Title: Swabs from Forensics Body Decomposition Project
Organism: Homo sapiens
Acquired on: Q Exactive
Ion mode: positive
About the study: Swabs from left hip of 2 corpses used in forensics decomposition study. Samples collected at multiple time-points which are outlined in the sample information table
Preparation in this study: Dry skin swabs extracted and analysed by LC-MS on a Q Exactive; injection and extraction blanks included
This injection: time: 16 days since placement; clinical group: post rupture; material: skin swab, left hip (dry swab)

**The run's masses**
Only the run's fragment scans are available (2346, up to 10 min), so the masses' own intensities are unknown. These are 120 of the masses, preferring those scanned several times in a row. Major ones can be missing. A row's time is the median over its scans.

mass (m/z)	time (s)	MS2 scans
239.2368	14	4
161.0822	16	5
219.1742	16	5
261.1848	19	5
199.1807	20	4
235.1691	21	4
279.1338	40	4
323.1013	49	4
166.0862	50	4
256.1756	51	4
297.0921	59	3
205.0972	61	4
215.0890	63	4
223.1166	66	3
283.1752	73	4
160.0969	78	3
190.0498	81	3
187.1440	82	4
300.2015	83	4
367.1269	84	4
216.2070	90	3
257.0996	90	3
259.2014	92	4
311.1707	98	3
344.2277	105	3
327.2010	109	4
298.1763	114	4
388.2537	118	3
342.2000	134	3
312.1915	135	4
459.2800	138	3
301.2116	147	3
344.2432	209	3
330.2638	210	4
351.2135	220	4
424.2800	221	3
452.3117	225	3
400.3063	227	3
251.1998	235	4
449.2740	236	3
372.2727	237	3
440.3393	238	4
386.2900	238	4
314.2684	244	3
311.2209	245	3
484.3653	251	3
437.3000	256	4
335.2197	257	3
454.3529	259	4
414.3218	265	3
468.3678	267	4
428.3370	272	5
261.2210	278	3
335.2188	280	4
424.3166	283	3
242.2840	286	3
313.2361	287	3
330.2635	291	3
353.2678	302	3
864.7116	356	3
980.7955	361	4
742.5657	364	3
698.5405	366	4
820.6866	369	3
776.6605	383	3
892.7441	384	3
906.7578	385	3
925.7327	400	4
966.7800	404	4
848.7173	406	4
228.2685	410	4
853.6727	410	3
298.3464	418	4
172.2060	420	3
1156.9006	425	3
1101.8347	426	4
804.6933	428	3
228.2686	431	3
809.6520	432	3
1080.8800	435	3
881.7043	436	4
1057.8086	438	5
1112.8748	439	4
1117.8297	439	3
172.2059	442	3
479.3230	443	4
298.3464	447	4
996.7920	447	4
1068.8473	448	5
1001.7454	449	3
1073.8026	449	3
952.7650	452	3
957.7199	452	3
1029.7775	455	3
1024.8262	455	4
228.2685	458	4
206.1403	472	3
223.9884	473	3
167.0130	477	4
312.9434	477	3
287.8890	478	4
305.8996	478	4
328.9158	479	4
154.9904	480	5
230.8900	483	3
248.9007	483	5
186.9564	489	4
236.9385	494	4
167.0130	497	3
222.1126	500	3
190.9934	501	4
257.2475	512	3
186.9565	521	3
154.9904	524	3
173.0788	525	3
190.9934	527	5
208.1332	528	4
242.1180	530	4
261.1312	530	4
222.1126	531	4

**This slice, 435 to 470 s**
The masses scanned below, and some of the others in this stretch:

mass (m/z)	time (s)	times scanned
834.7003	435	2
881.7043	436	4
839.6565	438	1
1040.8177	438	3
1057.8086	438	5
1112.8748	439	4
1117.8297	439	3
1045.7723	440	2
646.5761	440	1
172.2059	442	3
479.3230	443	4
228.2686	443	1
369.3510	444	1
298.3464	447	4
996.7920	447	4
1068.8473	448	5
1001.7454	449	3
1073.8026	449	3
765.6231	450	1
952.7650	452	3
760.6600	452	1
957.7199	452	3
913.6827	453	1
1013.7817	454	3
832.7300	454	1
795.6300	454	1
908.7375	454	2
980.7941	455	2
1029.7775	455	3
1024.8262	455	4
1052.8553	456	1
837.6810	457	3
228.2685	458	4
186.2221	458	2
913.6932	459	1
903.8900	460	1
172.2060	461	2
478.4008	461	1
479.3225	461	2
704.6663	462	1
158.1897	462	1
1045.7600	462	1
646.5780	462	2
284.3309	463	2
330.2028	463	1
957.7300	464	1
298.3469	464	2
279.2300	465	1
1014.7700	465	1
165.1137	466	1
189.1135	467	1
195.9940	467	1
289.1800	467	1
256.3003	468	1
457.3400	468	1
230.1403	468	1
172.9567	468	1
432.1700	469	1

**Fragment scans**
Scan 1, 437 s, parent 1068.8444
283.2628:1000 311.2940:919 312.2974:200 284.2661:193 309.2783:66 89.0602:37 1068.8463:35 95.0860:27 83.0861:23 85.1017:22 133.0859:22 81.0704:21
Likely CCCCCCCCCCCCCCCCCC(=O)OCCOCCOCCOCCOCCOCCOCCOCCOCCOCCOCCOCCOC(=O)CCCCCCCCCCCCCCC or a close isomer (C58H114O15, [M+NH4]+).
Assigned peaks:
- 283.2628 C18H35O2+
- 309.2783 C20H37O2+
- 311.2940 C20H39O2+
- 1068.8463 precursor

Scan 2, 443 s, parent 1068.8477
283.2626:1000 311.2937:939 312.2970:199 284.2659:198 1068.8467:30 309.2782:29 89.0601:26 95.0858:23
Likely CCCCCCCCCCCCCCCCCC(=O)OCCOCCOCCOCCOCCOCCOCCOCCOCCOCCOCCOCCOC(=O)CCCCCCCCCCCCCCC or a close isomer (C58H114O15, [M+NH4]+).
Assigned peaks:
- 283.2626 C18H35O2+
- 311.2937 C20H39O2+
- 1068.8467 precursor

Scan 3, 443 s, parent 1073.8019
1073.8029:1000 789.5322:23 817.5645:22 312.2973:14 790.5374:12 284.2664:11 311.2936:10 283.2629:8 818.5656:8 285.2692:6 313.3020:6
Elutes with scan 1, and together they fit one molecule, C58H114O15, as [M+NH4]+ there and [M+Na]+ here. [M+Na]+ of C58H114O15; a weak lead is CCCCCCCCCCCCCCCCCC(=O)OCCOCCOCCOCCOCCOCCOCCOCCOCCOCCOCCOCCOC(=O)CCCCCCCCCCCCCCC or something close to it.
Assigned peaks:
- 283.2629 C18H35O2+
- 311.2936 C20H39O2+
- 789.5322 C40H78NaO13+
- 817.5645 C42H82NaO13+
- 1073.8029 precursor

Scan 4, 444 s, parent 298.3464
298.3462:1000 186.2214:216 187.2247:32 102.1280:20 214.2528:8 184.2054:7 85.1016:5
Composition C20H44N+; not identified further. Class: Organonitrogen compounds.
Assigned peaks:
- 102.1280 C6H16N+
- 186.2214 C12H28N+
- 298.3462 precursor

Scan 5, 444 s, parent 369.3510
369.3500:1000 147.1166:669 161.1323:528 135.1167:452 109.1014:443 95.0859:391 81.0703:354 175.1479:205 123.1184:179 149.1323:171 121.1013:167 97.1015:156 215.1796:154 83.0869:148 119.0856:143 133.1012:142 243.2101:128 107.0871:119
Formula only (level 4): ion C27H45+; adduct uncertain.
Assigned peaks:
- 81.0703 C6H9+
- 95.0859 C7H11+
- 97.1015 C7H13+
- 109.1014 C8H13+
- 119.0856 C9H11+
- 121.1013 C9H13+
- 133.1012 C10H13+
- 135.1167 C10H15+
- 147.1166 C11H15+
- 149.1323 C11H17+
- 161.1323 C12H17+
- 175.1479 C13H19+
- 215.1796 C16H23+
- 243.2101 C18H27+
- 369.3500 precursor

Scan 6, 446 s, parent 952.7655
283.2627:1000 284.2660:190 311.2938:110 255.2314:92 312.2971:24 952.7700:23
C52H106NO13+; most likely C52H102O13 as [M+NH4]+. No structure assigned. Class: Glycerolipids.
Assigned peaks:
- 255.2314 C16H31O2+
- 283.2627 C18H35O2+
- 311.2938 C20H39O2+
- 952.7700 precursor
Structure candidates for C52H102O13 [M+NH4]+, most likely first:
- CCCCCCCCCCCCCCCC(=O)OCCOCCOCCOCCOCCOCCOCCOCCOCCOCCOC(=O)CCCCCCCCCCCCCCC (0.45)
- CCCCCCCCCCCCCCCCCC(=O)OCCOCCOCCOCCOCCOCCOCCOCCOCCOCCOC(=O)CCCCCCCCCCCCC (in silico) (0.06)
- not listed (0.49)

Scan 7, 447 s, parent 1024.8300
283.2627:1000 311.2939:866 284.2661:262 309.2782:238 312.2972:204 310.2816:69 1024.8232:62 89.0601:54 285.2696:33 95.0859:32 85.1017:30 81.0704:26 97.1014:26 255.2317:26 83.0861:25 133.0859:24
Ion formula probably C56H114NO14+.
Assigned peaks:
- 283.2627 C18H35O2+
- 309.2782 C20H37O2+
- 311.2939 C20H39O2+
- 1024.8232 precursor
Structure candidates for C56H110O14 [M+NH4]+, most likely first:
- CCCCCCCCCCCCCCCCCC(=O)OCCOCCOCCOCCOCCOCCOCCOCCOCCOCCOCCOC(=O)CCCCCCCCCCCCCCC (0.53)
- not listed (0.47)

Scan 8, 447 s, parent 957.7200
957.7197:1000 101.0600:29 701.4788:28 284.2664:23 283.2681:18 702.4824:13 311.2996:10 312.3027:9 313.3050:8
Comes out with scan 6, and together they fit one molecule, C52H102O13, as [M+NH4]+ there and [M+Na]+ here. So this ion is probably C52H102NaO13+.

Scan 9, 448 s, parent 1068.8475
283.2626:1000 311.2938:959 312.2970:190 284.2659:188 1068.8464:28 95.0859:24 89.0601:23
Likely CCCCCCCCCCCCCCCCCC(=O)OCCOCCOCCOCCOCCOCCOCCOCCOCCOCCOCCOCCOC(=O)CCCCCCCCCCCCCCC or a close isomer (C58H114O15, [M+NH4]+).
Assigned peaks:
- 283.2626 C18H35O2+
- 311.2938 C20H39O2+
- 1068.8464 precursor

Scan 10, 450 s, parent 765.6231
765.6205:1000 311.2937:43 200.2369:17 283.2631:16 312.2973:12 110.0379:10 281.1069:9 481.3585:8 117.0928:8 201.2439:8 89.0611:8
Ion formula probably C44H86NaO8+. This ion alone may not settle the call.

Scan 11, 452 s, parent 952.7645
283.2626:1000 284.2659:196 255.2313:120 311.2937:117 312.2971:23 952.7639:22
C52H106NO13+; most likely C52H102O13 as [M+NH4]+. No structure assigned. Class: Glycerolipids.
Assigned peaks:
- 255.2313 C16H31O2+
- 283.2626 C18H35O2+
- 311.2937 C20H39O2+
- 952.7639 precursor
Structure candidates for C52H102O13 [M+NH4]+, most likely first:
- CCCCCCCCCCCCCCCC(=O)OCCOCCOCCOCCOCCOCCOCCOCCOCCOCCOC(=O)CCCCCCCCCCCCCCC (0.45)
- CCCCCCCCCCCCCCCCCC(=O)OCCOCCOCCOCCOCCOCCOCCOCCOCCOCCOC(=O)CCCCCCCCCCCCC (in silico) (0.06)
- not listed (0.49)

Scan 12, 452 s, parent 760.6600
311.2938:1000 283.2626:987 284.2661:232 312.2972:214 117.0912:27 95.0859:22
Likely CCCCCCCCCCCCCCCCCC(=O)OCCOCCOCCOCCOCCOC(=O)CCCCCCCCCCCCCCC or a close isomer (C44H86O8, [M+NH4]+). Class: Glycerolipids.
Assigned peaks:
- 283.2626 C18H35O2+
- 311.2938 C20H39O2+

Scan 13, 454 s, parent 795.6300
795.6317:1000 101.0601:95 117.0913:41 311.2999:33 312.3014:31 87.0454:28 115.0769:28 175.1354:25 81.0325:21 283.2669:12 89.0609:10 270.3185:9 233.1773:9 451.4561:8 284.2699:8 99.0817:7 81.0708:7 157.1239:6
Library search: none. No formula scored well. Fragments with one fitting formula: 117.0913 C6H13O2+, 101.0601 C5H9O2+, 81.0708 C6H9+.

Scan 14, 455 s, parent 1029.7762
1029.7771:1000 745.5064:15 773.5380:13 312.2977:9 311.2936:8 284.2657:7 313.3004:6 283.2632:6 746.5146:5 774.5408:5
[M+Na]+ of C56H110O14; a weak lead is CCCCCCCCCCCCCCCCCC(=O)OCCOCCOCCOCCOCCOCCOCCOCCOCCOCCOCCOC(=O)CCCCCCCCCCCCCCC or something close to it.
Assigned peaks:
- 283.2632 C18H35O2+
- 311.2936 C20H39O2+
- 745.5064 C38H74NaO12+
- 773.5380 C40H78NaO12+
- 1029.7771 precursor

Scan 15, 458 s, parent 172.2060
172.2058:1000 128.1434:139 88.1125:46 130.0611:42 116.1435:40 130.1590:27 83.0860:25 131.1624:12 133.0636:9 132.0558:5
C11H26N+; most likely C11H25N as [M+H]+. No structure assigned. Class: Organonitrogen compounds.
Assigned peaks:
- 83.0860 C6H11+
- 88.1125 C5H14N+ loss of C6H12
- 116.1435 C7H18N+ loss of C4H8
- 128.1434 C8H18N+ loss of C3H8
- 130.1590 C8H20N+ loss of C3H6
- 172.2058 precursor

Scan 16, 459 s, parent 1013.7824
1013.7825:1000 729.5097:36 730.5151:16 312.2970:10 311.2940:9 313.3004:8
Ion formula probably C56H110NaO13+.
Assigned peaks:
- 311.2940 C20H39O2+
- 729.5097 C38H74NaO11+
- 1013.7825 precursor
Structure candidates for C56H110O13 [M+Na]+, most likely first:
- CCCCCCCCCCCCCCCCCC(=O)OCCOCCOCCOCCOCCOCCOCCOCCOCCOCCOC(=O)CCCCCCCCCCCCCCCCC (0.46)
- not listed (0.54)

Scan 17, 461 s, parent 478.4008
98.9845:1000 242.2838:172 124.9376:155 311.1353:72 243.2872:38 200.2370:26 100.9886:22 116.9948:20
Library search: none. Candidate ion formulas, none certain: C26H57NO4P+, score 0.21.

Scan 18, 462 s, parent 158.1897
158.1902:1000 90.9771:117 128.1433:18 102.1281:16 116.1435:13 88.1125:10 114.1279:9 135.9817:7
Ion formula probably C10H24N+. A better scan would help confirm this.

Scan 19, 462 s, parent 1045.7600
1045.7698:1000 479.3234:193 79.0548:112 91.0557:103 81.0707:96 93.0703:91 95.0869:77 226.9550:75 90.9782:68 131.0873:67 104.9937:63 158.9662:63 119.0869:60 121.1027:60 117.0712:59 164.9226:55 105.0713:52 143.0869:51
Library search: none. No formula scored well. Fragments with one fitting formula: 93.0703 C7H9+, 81.0707 C6H9+, 79.0548 C6H7+.

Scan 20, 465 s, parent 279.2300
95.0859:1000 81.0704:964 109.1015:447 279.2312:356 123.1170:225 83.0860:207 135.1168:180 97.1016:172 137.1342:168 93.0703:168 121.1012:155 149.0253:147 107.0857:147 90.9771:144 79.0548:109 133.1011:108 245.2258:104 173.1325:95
Likely the lipid FA 18:3 (C18H30O2, [M+H]+).
Assigned peaks:
- 79.0548 C6H7+
- 81.0704 C6H9+
- 83.0860 C6H11+
- 93.0703 C7H9+
- 95.0859 C7H11+
- 97.1016 C7H13+
- 107.0857 C8H11+
- 109.1015 C8H13+
- 121.1012 C9H13+
- 123.1170 C9H15+
- 133.1011 C10H13+
- 135.1168 C10H15+
- 279.2312 precursor

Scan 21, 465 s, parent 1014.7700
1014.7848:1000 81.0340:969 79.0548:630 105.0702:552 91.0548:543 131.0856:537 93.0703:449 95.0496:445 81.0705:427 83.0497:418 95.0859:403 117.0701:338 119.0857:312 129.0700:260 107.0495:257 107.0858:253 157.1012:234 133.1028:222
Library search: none. No formula scored well. Fragments with one fitting formula: 157.1012 C12H13+, 131.0856 C10H11+, 129.0700 C10H9+, 119.0857 C9H11+, 117.0701 C9H9+, 107.0858 C8H11+, 107.0495 C7H7O+, 105.0702 C8H9+, 95.0859 C7H11+, 95.0496 C6H7O+, 93.0703 C7H9+, 91.0548 C7H7+, 83.0497 C5H7O+, 81.0705 C6H9+, 81.0340 C5H5O+, 79.0548 C6H7+.

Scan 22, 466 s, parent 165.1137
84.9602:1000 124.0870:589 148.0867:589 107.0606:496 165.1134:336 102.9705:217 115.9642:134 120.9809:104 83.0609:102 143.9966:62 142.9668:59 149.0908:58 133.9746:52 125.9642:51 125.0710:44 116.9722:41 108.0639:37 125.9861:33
Ion formula probably C8H13N4+.
Assigned peaks:
- 83.0609 C4H7N2+ loss of C4H6N2
- 107.0606 C6H7N2+ loss of C2H6N2
- 124.0870 C6H10N3+ loss of C2H3N
- 148.0867 C8H10N3+ loss of NH3
- 165.1134 precursor

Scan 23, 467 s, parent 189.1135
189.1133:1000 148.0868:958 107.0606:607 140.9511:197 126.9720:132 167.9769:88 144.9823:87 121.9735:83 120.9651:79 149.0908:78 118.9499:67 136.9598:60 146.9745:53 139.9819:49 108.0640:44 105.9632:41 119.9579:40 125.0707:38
Composition C10H13N4+; not identified further.
Assigned peaks:
- 107.0606 C6H7N2+ loss of C4H6N2
- 148.0868 C8H10N3+ loss of C2H3N
- 189.1133 precursor

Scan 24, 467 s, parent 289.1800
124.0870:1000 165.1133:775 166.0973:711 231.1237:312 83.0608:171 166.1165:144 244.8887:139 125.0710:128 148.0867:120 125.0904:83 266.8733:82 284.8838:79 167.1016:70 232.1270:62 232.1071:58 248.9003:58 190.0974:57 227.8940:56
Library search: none. Candidate ion formulas, none certain: C11H25N6OS+, score 0.10. Fragments with one fitting formula: 124.0870 C6H10N3+, 83.0608 C4H7N2+.

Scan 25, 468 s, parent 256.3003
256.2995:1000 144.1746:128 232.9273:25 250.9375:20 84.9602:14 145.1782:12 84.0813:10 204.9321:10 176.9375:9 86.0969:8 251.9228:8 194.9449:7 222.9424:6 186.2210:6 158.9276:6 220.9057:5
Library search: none. Candidate ion formulas, none certain: C17H38N+, score 0.59. If C17H38N+: fragments: 186.2210 C12H28N+, 144.1746 C9H22N+, 86.0969 C5H12N+.

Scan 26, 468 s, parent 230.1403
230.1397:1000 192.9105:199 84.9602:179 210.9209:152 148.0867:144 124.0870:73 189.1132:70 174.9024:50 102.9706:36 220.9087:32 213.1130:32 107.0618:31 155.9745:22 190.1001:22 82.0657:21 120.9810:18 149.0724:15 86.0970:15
Ion formula probably C12H16N5+.

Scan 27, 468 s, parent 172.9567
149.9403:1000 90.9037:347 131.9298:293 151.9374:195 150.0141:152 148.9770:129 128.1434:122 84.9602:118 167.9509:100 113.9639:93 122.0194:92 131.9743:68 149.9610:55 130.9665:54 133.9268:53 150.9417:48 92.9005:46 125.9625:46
Reads as inorganic or metal-containing ion.

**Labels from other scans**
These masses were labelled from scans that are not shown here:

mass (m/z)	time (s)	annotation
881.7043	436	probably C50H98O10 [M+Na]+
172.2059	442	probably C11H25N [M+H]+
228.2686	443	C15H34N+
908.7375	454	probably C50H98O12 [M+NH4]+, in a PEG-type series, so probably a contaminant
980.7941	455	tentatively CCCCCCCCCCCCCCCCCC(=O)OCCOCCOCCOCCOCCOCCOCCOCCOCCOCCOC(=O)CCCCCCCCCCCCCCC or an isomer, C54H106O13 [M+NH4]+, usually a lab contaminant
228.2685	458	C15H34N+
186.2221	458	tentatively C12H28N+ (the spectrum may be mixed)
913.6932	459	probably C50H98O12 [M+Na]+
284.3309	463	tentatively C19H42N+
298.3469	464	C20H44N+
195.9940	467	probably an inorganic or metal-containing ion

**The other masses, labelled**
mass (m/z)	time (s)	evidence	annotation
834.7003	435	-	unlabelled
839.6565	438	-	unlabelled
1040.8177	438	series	likely an ethoxylated polymer, one of a series 44.026 Da apart in neutral mass
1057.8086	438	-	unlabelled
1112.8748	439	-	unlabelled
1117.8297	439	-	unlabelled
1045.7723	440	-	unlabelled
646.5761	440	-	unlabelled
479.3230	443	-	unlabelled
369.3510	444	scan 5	C27H45+
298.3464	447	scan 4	C20H44N+
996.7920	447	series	likely an ethoxylated polymer, one of a series 44.026 Da apart in neutral mass
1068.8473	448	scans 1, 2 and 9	likely CCCCCCCCCCCCCCCCCC(=O)OCCOCCOCCOCCOCCOCCOCCOCCOCCOCCOCCOCCOC(=O)CCCCCCCCCCCCCCC or an isomer, C58H114O15 [M+NH4]+, usually a lab contaminant
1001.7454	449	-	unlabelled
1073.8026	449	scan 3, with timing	probably [M+Na]+ of the molecule that gives 1068.8473 (C58H114O15), usually a lab contaminant
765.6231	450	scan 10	tentatively C44H86NaO8+
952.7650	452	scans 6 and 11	probably C52H102O13 [M+NH4]+, in a PEG-type series, so probably a contaminant
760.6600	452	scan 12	likely CCCCCCCCCCCCCCCCCC(=O)OCCOCCOCCOCCOCCOC(=O)CCCCCCCCCCCCCCC or an isomer, C44H86O8 [M+NH4]+, usually a lab contaminant
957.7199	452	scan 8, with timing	probably [M+Na]+ of the molecule that gives 952.7650 (C52H102O13), in a PEG-type series, so probably a contaminant
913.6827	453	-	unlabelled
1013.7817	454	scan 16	tentatively C56H110NaO13+
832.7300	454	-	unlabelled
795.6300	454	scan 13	unlabelled
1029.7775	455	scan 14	tentatively CCCCCCCCCCCCCCCCCC(=O)OCCOCCOCCOCCOCCOCCOCCOCCOCCOCCOCCOC(=O)CCCCCCCCCCCCCCC or an isomer, C56H110O14 [M+Na]+, usually a lab contaminant
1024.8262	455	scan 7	tentatively C56H114NO14+
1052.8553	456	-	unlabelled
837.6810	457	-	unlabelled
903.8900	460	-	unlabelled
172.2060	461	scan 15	probably C11H25N [M+H]+
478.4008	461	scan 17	unlabelled
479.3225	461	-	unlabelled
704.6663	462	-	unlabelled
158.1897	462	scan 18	tentatively C10H24N+
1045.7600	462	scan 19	unlabelled
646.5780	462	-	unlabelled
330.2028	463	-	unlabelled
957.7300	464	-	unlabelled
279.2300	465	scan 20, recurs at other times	likely FA 18:3, C18H30O2 [M+H]+ (perhaps background, or a peak's tail)
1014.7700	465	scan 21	unlabelled
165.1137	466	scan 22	tentatively C8H13N4+
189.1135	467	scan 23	C10H13N4+
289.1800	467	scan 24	unlabelled
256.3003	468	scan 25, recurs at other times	unlabelled (perhaps background, or a peak's tail)
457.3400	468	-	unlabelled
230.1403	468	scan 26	tentatively C12H16N5+
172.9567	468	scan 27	probably an inorganic or metal-containing ion
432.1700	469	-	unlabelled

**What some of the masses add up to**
- At 448 s, 2 masses probably come from one molecule, likely CCCCCCCCCCCCCCCCCC(=O)OCCOCCOCCOCCOCCOCCOCCOCCOCCOCCOCCOCCOC(=O)CCCCCCCCCCCCCCC or an isomer (C58H114O15), usually a lab contaminant: 1068.8473 [M+NH4]+ and 1073.8026 [M+Na]+.
- At 452 s, 2 masses probably come from one molecule, C52H102O13, in a PEG-type series, so probably a contaminant: 952.7650 [M+NH4]+ and 957.7199 [M+Na]+.